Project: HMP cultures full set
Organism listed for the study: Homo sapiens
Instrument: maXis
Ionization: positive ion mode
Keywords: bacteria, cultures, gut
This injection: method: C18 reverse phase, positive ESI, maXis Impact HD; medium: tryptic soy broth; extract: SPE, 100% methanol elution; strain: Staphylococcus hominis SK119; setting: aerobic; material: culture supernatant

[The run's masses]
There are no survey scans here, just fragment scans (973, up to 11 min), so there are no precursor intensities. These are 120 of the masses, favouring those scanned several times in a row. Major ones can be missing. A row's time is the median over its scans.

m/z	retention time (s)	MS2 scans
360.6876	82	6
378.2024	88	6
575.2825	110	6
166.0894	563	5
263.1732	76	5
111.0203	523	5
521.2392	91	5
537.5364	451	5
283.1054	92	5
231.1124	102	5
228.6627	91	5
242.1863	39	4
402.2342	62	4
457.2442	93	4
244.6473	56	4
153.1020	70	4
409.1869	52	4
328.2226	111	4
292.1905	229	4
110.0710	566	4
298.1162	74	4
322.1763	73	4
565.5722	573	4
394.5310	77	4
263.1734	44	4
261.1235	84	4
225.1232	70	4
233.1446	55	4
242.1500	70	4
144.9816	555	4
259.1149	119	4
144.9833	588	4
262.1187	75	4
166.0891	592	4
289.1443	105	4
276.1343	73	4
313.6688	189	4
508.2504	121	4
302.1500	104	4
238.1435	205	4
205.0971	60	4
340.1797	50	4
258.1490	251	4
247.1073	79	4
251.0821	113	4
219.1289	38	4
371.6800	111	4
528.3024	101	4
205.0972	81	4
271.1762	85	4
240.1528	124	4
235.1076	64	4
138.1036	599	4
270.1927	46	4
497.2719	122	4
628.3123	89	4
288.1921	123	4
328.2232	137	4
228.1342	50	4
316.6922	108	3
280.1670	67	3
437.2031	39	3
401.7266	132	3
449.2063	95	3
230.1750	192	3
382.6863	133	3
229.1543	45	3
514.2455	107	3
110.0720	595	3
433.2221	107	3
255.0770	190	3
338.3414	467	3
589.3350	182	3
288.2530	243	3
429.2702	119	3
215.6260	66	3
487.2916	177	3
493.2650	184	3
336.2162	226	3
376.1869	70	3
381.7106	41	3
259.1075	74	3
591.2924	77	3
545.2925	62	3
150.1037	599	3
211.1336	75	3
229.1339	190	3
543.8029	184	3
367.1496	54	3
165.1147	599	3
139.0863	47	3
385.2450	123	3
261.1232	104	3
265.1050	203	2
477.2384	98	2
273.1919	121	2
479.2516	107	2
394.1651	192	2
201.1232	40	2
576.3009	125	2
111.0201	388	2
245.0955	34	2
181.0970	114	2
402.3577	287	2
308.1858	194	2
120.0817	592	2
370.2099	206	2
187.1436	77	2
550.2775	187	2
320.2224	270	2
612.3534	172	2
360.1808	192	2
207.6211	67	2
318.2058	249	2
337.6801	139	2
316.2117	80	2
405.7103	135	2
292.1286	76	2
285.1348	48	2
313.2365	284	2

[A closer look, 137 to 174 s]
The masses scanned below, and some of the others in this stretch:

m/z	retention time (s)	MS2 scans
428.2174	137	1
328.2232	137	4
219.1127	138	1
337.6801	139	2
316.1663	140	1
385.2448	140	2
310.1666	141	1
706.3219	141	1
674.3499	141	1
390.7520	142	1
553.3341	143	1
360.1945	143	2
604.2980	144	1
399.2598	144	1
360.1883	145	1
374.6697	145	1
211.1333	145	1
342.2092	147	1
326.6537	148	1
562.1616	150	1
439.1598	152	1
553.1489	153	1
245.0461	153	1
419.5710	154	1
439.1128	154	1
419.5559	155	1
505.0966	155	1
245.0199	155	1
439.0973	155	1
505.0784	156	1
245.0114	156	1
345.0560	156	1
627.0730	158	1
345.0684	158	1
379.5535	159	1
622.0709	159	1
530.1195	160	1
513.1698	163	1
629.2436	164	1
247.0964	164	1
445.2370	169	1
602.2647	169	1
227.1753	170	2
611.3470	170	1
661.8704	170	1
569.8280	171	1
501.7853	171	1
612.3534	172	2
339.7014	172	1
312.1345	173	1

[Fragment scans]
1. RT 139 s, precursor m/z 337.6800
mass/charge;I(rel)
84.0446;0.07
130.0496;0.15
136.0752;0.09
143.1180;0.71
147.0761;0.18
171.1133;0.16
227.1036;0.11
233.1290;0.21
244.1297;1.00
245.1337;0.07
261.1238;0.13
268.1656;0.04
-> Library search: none. Formula: undetermined. Fragments with one fitting formula: 130.0496 C5H8NO3+, 84.0446 C4H6NO+.

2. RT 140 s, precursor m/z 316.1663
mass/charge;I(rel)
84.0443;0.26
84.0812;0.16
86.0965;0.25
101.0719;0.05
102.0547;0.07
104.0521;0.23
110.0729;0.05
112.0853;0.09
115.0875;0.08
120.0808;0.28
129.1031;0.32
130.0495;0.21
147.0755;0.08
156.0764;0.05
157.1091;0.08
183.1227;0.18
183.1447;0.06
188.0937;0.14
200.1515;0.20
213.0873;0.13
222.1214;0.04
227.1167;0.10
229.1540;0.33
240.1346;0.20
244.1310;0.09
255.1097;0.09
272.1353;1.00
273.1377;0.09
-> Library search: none. Formula: undetermined. Fragments with one fitting formula: 147.0755 C5H11N2O3+, 130.0495 C5H8NO3+, 102.0547 C4H8NO2+, 86.0965 C5H12N+, 84.0812 C5H10N+, 84.0443 C4H6NO+. Often a marker: 86.0965 (leucine or isoleucine immonium), 84.0812 (lysine or pipecolate immonium), 84.0443 (glutamate or glutamine fragment); isomers are possible.

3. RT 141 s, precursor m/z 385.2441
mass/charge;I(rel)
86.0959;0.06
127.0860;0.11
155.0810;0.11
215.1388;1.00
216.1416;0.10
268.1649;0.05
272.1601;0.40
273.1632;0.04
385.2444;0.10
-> Ion C18H33N4O5+, likely [M+H]+ of C18H32N4O5; structure open. Likely class: Polypeptides.
Peak assignments: 385.2444 precursor; 272.1601 C12H22N3O4+; 268.1649 C13H22N3O3+; 215.1388 C10H19N2O3+; 155.0810 C7H11N2O2+; 127.0860 C6H11N2O+; 86.0959 C5H12N+
Candidates for C18H32N4O5 [M+H]+, with the chance of each: CCC(C)C(N)C(=O)NCC(=O)N1CCCC1C(=O)NC(C(=O)O)C(C)C (in silico), p=11%; CC(C)CC(N)C(=O)NCC(=O)N1CCCC1C(=O)NC(C(=O)O)C(C)C (in silico), p=11%; other, p=78%

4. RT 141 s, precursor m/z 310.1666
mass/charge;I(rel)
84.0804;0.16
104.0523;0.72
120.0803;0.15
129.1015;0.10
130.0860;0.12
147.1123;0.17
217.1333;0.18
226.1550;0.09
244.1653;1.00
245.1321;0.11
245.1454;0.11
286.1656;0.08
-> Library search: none. Formula: undetermined. Fragments with one fitting formula: 84.0804 C5H10N+. Often a marker: 84.0804 (lysine or pipecolate immonium); isomers are possible.

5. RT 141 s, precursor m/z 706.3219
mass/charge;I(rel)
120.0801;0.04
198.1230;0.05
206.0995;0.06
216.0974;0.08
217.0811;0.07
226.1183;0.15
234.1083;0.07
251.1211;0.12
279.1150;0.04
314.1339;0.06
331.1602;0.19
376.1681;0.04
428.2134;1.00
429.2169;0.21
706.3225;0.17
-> Ion C32H48N7O9S+, likely [M+H]+ of C32H47N7O9S; structure open.
Peak assignments: 706.3225 precursor; 331.1602 C13H23N4O6+; 226.1183 C10H16N3O3+; 198.1230 C9H16N3O2+
Candidates for C32H47N7O9S [M+H]+, with the chance of each: CSCCC(N)C(=O)NC(Cc1ccccc1)C(=O)N1CCCC1C(=O)N1CCCC1C(=O)NC(CCC(N)=O)C(=O)NC(CO)C(=O)O (in silico), p=19%; other, p=81%

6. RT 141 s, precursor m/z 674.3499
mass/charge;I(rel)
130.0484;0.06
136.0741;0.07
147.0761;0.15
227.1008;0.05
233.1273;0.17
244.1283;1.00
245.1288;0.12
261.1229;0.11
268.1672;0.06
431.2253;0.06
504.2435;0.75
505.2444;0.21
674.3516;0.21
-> Ion C32H48N7O9+, likely [M+H]+ of C32H47N7O9; structure open.
Peak assignments: 674.3516 precursor; 261.1229 C14H17N2O3+; 233.1273 C13H17N2O2+; 227.1008 C10H15N2O4+; 147.0761 C5H11N2O3+; 136.0741 C8H10NO+; 130.0484 C5H8NO3+
Candidates for C32H47N7O9 [M+H]+, with the chance of each: CC(N)C(=O)NC(C(=O)N1CCCC1C(=O)NC(Cc1ccc(O)cc1)C(=O)N1CCCC1C(=O)NC(CCC(N)=O)C(=O)O)C(C)C, p=51%; other, p=49%

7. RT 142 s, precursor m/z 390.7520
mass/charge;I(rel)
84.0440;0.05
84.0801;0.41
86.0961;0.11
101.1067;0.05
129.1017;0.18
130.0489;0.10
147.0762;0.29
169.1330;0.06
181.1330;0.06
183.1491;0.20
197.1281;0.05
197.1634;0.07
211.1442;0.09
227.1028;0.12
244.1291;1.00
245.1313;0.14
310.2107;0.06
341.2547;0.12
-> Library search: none. Formula: undetermined. Fragments with one fitting formula: 130.0489 C5H8NO3+, 86.0961 C5H12N+, 84.0801 C5H10N+, 84.0440 C4H6NO+. Often a marker: 84.0801 (lysine or pipecolate immonium); isomers are possible.

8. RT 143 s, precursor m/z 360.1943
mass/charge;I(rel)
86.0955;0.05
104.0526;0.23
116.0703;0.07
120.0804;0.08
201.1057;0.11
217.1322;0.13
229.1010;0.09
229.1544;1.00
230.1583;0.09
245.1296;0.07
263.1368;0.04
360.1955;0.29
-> Ion C16H30N3O4S+, likely [M+H]+ of C16H29N3O4S; structure open.
Peak assignments: 360.1955 precursor; 263.1368 C14H19N2O3+; 245.1296 C11H21N2O2S+; 229.1544 C11H21N2O3+; 229.1010 C10H17N2O2S+; 217.1322 C13H17N2O+; 201.1057 C9H17N2OS+; 116.0703 C5H10NO2+; 104.0526 C4H10NS+; 86.0955 C5H12N+
Candidates for C16H29N3O4S [M+H]+, with the chance of each: Met-Pro-Ile, CCC(C)C(NC(=O)C1CCCN1C(=O)C(N)CCSC)C(=O)O, p=26%; Met-Pro-Leu, CSCCC(N)C(=O)N1CCCC1C(=O)NC(CC(C)C)C(=O)O, p=21%; other, p=53%

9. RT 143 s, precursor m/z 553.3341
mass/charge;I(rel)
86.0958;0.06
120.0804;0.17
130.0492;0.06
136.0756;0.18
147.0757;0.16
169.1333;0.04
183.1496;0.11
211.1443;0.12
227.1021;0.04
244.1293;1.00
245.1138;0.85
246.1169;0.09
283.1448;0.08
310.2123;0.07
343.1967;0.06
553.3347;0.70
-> Tentatively CC(C)CC(N)C(=O)N1CCCC1C(=O)NC(C(=O)N1CCCC1C(=O)NC(CCC(N)=O)C(=O)O)C(C)C or a related isomer (C26H44N6O7, [M+H]+).
Peak assignments: 553.3347 precursor; 343.1967 C15H27N4O5+; 310.2123 C16H28N3O3+; 211.1443 C11H19N2O2+; 183.1496 C10H19N2O+; 169.1333 C9H17N2O+; 147.0757 C5H11N2O3+; 136.0756 C8H10NO+; 130.0492 C5H8NO3+; 86.0958 C5H12N+

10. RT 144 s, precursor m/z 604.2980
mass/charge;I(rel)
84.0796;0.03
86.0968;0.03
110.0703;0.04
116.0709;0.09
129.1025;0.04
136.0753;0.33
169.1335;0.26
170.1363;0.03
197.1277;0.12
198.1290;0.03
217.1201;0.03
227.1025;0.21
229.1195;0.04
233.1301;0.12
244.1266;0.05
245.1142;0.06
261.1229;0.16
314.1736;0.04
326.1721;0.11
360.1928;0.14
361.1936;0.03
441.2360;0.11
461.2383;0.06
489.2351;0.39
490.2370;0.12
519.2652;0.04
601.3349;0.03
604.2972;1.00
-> [M+H]+ of C29H41N5O9; probably beta-casochemotide-1, CC(C)C(NC(=O)C1CCCN1C(=O)C(N)Cc1ccc(O)cc1)C(=O)NC(CCC(=O)O)C(=O)N1CCCC1C(=O)O or a near isomer. Likely class: Polypeptides.
Peak assignments: 604.2972 precursor; 519.2652 C27H39N2O8+ (loss of C2H3N3O); 441.2360 C25H33N2O5+; 314.1736 C19H24NO3+; 261.1229 C14H17N2O3+; 244.1266 C10H18N3O4+; 233.1301 C18H17+; 227.1025 C10H15N2O4+; 197.1277 C10H17N2O2+; 169.1335 C9H17N2O+; 136.0753 C8H10NO+; 129.1025 C6H13N2O+; 116.0709 C5H10NO2+; 110.0703 C5H8N3+; 86.0968 C5H12N+; 84.0796 C5H10N+

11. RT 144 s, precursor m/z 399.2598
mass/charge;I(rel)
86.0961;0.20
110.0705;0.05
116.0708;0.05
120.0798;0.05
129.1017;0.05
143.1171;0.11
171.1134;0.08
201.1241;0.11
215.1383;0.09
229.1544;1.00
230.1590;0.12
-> Ion C19H35N4O5+, likely [M+H]+ of C19H34N4O5; structure open. Likely class: Polypeptides.
Peak assignments: 229.1544 C11H21N2O3+; 215.1383 C10H19N2O3+; 201.1241 C12H15N3+•; 171.1134 C8H15N2O2+; 143.1171 C7H15N2O+; 129.1017 C6H13N2O+; 116.0708 C5H10NO2+; 110.0705 C5H8N3+; 86.0961 C5H12N+

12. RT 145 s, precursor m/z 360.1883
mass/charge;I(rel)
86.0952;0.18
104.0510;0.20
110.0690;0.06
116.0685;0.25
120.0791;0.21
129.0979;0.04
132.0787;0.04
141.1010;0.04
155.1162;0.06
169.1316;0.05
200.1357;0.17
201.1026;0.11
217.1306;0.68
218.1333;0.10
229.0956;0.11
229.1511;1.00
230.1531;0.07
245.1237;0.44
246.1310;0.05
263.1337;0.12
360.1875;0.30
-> Ion formula probably C14H26N5O6+. Possibly formed in the source.
Peak assignments: 360.1875 precursor; 263.1337 C9H19N4O5+ (loss of C5H7NO); 245.1237 C9H17N4O4+; 229.0956 C13H13N2O2+; 201.1026 C12H13N2O+; 141.1010 C7H13N2O+; 86.0952 C5H12N+

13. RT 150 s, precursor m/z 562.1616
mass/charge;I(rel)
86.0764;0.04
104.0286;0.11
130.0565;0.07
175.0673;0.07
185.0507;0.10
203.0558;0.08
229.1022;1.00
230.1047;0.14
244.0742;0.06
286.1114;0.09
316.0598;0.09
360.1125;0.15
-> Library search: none. Candidate ion formulas, none certain: C27H27F3N3O5S+ 0.46.

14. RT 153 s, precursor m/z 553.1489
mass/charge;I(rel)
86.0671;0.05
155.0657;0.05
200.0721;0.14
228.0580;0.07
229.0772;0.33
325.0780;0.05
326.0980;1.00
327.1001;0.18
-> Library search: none. Candidate ion formulas, none certain: C24H29N2O11S+ 0.18.

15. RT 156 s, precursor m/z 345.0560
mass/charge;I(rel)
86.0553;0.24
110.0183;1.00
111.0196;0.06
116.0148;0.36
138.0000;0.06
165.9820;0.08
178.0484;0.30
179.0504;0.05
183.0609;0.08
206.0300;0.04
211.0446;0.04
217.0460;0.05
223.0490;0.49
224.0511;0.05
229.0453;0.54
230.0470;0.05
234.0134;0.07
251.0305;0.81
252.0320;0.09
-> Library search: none. Candidate ion formulas, none certain: C13H17N2O5S2+ 0.11.

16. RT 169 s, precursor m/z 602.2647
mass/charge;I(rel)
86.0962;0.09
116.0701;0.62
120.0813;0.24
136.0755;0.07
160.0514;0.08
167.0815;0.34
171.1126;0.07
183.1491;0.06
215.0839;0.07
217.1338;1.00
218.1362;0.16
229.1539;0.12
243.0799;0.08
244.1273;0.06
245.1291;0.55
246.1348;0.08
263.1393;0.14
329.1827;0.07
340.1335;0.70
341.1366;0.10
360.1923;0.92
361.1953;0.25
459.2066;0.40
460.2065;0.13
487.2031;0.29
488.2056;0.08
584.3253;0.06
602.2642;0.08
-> Ion C29H40N5O7S+, likely [M+H]+ of C29H39N5O7S; structure open.
Peak assignments: 602.2642 precursor; 244.1273 C10H18N3O4+; 229.1539 C11H21N2O3+; 217.1338 C13H17N2O+; 183.1491 C10H19N2O+; 171.1126 C8H15N2O2+; 167.0815 C8H11N2O2+; 136.0755 C8H10NO+; 116.0701 C5H10NO2+; 86.0962 C5H12N+
Candidates for C29H39N5O7S [M+H]+, with the chance of each: CSCCC(NC(=O)C1CCC(=O)N1)C(=O)N1CCCC1C(=O)NC(Cc1ccccc1)C(=O)N1CCCC1C(=O)O (in silico), p=21%; other, p=79%

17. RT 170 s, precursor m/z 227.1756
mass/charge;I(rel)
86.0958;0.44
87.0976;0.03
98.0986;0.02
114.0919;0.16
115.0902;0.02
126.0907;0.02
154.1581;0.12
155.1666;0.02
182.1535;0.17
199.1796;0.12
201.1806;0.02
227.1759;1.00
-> Tentatively Cyclo(L-leucyl-leucyl), CC(C)CC1NC(=O)C(CC(C)C)NC1=O or a related isomer (C12H22N2O2, [M+H]+). Likely class: Carboxylic acids and derivatives.
Peak assignments: 227.1759 precursor; 199.1796 C11H23N2O+ (loss of CO); 182.1535 C11H20NO+ (loss of CH3NO); 154.1581 C10H20N+ (loss of C2H3NO2); 126.0907 C7H12NO+; 114.0919 C6H12NO+; 86.0958 C5H12N+

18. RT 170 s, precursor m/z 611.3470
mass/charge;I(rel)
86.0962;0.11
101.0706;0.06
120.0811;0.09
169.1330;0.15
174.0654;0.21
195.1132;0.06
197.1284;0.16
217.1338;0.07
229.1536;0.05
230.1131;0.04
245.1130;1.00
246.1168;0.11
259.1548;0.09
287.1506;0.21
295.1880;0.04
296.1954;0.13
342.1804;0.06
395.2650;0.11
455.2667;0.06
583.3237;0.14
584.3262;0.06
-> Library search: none. Formula: undetermined. Fragments with one fitting formula: 101.0706 C4H9N2O+, 86.0962 C5H12N+.

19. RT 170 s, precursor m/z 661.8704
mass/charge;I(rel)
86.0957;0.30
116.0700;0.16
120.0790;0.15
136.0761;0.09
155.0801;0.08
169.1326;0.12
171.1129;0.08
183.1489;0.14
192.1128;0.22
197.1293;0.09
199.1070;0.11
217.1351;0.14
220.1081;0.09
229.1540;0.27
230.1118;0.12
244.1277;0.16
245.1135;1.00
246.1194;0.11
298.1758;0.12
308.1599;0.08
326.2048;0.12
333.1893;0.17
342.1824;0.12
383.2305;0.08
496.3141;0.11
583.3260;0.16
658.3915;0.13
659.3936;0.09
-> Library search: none. Formula: undetermined. Fragments with one fitting formula: 136.0761 C8H10NO+, 116.0700 C5H10NO2+, 86.0957 C5H12N+. Often a marker: 86.0957 (leucine or isoleucine immonium); isomers are possible.

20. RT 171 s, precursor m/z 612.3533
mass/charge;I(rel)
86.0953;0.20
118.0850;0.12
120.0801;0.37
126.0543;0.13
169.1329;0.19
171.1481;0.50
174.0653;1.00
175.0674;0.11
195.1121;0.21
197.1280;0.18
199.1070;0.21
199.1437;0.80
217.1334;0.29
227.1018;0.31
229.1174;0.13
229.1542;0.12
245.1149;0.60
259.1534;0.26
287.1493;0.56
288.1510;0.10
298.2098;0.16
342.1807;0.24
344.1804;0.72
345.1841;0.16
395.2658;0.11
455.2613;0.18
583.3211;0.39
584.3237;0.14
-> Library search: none. Formula: undetermined. Fragments with one fitting formula: 118.0850 C5H12NO2+, 86.0953 C5H12N+. Often a marker: 86.0953 (leucine or isoleucine immonium); isomers are possible.

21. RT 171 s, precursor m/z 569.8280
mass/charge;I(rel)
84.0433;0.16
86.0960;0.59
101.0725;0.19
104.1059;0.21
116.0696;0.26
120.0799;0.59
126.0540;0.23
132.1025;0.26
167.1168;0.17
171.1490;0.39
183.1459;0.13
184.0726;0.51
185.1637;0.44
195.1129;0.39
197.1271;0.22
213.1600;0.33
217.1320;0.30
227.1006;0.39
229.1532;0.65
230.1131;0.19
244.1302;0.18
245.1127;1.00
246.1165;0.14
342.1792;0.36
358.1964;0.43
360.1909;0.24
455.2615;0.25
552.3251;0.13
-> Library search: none. Formula: undetermined. Fragments with one fitting formula: 132.1025 C6H14NO2+, 116.0696 C5H10NO2+, 104.1059 C5H14NO+, 86.0960 C5H12N+. Often a marker: 104.1059 (choline); isomers are possible.

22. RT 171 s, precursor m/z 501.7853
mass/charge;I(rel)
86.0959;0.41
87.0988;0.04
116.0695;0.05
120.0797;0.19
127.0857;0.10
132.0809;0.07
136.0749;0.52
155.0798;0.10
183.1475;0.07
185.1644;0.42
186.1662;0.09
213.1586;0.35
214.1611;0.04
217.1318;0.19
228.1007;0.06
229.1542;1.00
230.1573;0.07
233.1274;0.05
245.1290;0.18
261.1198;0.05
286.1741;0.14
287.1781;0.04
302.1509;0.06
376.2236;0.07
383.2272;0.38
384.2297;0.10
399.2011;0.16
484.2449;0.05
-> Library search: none. Formula: undetermined. Fragments with one fitting formula: 132.0809 C9H10N+, 86.0959 C5H12N+. Often a marker: 86.0959 (leucine or isoleucine immonium); isomers are possible.

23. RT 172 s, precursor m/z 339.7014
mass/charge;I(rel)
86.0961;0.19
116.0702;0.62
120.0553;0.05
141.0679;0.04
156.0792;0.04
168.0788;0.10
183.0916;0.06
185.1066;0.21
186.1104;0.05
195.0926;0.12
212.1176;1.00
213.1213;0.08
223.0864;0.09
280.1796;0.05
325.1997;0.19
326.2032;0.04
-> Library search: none. Formula: undetermined. Fragments with one fitting formula: 116.0702 C5H10NO2+, 86.0961 C5H12N+. Often a marker: 86.0961 (leucine or isoleucine immonium); isomers are possible.

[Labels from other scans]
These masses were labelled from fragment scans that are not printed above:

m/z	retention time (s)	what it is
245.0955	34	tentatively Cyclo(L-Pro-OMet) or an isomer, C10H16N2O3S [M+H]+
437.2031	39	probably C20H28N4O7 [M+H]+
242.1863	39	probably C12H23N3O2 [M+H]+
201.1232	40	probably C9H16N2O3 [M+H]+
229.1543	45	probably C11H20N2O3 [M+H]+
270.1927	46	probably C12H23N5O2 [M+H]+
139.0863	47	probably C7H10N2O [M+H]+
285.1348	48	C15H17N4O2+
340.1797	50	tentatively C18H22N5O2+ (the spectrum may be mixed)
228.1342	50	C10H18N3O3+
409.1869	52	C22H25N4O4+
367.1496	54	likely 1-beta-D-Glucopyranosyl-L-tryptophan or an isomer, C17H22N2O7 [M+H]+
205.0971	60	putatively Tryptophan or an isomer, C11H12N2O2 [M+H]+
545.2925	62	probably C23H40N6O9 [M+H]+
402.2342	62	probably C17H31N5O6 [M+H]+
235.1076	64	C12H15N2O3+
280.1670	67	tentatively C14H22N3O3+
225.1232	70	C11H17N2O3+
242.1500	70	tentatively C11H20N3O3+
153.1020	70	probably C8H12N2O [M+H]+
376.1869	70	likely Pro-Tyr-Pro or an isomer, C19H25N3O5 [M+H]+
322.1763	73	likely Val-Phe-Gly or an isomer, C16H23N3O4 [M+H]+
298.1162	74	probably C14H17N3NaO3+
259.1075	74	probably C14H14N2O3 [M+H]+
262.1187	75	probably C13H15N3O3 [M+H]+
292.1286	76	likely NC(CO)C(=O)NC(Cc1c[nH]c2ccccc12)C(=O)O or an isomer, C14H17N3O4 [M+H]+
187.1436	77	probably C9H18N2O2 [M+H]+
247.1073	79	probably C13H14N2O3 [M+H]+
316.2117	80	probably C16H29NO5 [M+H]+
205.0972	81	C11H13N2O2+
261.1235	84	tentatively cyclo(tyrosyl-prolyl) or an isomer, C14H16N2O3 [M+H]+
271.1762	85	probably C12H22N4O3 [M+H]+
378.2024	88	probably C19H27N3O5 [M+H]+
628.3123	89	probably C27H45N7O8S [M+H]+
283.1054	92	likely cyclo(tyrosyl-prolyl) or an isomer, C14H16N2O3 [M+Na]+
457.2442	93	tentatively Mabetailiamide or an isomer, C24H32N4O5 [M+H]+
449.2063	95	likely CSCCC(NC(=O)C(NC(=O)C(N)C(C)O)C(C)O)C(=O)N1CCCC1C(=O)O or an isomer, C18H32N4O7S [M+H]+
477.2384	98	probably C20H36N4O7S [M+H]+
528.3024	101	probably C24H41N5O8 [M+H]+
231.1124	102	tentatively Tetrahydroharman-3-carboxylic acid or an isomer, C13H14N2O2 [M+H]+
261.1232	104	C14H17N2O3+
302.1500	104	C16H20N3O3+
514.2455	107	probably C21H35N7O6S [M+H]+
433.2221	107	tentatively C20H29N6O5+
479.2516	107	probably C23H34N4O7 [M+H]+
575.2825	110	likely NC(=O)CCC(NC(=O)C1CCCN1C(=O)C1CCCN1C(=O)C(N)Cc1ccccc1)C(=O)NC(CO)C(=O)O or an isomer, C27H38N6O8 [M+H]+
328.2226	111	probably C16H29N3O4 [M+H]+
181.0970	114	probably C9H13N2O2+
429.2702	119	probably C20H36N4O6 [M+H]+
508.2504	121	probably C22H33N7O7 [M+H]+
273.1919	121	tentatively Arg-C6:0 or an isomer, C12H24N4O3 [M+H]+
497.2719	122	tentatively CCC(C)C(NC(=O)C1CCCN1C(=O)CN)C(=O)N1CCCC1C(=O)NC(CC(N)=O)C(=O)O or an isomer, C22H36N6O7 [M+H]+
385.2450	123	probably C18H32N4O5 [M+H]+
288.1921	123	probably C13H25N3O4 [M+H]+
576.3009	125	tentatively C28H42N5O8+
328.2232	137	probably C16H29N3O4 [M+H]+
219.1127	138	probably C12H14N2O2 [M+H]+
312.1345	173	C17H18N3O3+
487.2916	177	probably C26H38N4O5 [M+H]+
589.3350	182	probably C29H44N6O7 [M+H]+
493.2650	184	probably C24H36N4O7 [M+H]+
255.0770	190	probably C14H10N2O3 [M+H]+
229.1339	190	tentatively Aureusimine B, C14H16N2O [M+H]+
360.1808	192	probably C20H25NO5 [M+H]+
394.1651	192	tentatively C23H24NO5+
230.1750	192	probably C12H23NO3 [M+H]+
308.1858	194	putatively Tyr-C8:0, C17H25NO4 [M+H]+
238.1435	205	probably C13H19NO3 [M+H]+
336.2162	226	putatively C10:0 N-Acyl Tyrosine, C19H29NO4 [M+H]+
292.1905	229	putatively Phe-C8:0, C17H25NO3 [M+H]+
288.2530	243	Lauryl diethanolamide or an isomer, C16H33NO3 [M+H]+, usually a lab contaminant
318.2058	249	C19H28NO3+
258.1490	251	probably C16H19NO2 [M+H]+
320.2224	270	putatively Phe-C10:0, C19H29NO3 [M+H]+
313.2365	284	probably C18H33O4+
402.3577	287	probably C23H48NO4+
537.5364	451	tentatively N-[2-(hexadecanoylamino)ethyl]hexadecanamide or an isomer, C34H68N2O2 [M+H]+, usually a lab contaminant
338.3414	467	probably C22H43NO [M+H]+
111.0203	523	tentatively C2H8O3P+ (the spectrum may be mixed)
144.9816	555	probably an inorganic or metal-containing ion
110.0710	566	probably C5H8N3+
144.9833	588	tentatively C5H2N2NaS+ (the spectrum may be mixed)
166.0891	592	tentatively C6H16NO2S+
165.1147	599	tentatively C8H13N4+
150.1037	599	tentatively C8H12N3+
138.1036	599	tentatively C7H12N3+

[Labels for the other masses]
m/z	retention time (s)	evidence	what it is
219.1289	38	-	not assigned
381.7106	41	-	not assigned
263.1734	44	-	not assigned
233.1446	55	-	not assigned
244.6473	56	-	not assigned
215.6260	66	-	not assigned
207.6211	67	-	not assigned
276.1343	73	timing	probably [M+NH4]+ of the molecule that gives 259.1075 (C14H14N2O3)
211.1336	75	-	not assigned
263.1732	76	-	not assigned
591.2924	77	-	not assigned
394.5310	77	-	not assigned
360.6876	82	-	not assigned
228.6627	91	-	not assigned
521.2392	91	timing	probably [2M+H]+ of the molecule that gives 283.1054 (likely cyclo(tyrosyl-prolyl) or an isomer)
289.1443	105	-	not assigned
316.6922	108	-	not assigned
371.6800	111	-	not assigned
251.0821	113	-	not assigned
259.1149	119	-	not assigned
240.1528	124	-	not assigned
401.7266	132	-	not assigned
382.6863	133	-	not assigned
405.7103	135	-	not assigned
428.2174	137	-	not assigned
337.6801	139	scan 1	not assigned
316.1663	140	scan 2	not assigned
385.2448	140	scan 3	probably C18H32N4O5 [M+H]+
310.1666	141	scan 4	not assigned
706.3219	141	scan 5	probably C32H47N7O9S [M+H]+
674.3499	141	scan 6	probably C32H47N7O9 [M+H]+
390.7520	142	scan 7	not assigned
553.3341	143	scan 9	tentatively CC(C)CC(N)C(=O)N1CCCC1C(=O)NC(C(=O)N1CCCC1C(=O)NC(CCC(N)=O)C(=O)O)C(C)C or an isomer, C26H44N6O7 [M+H]+
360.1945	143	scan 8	probably C16H29N3O4S [M+H]+
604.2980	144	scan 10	likely beta-casochemotide-1 or an isomer, C29H41N5O9 [M+H]+
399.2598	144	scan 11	probably C19H34N4O5 [M+H]+
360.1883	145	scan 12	tentatively C14H26N5O6+
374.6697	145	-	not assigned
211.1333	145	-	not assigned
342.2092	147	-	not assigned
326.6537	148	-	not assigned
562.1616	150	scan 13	not assigned
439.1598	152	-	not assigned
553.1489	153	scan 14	not assigned
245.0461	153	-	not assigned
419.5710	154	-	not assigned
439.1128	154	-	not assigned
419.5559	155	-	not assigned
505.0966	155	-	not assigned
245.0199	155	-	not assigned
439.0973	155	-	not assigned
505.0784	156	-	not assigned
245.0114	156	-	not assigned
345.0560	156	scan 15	not assigned
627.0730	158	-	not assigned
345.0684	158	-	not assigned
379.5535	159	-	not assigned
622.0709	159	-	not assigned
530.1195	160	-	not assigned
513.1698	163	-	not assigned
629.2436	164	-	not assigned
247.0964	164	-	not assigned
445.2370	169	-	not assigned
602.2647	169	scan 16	probably C29H39N5O7S [M+H]+
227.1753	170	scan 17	tentatively Cyclo(L-leucyl-leucyl) or an isomer, C12H22N2O2 [M+H]+
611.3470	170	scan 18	not assigned
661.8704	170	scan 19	not assigned
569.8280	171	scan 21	not assigned
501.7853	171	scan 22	not assigned
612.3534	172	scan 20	not assigned
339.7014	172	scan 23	not assigned
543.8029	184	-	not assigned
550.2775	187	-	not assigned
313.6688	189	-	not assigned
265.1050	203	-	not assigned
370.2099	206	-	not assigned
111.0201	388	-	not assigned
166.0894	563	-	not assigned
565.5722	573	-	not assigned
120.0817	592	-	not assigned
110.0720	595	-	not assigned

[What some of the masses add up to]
- At 74 s, 2 masses probably come from one molecule, C14H14N2O3: 259.1075 [M+H]+ and 276.1343 [M+NH4]+.
- At 92 s, 2 masses probably come from one molecule, likely cyclo(tyrosyl-prolyl) or an isomer (C14H16N2O3): 283.1054 [M+Na]+ and 521.2392 [2M+H]+.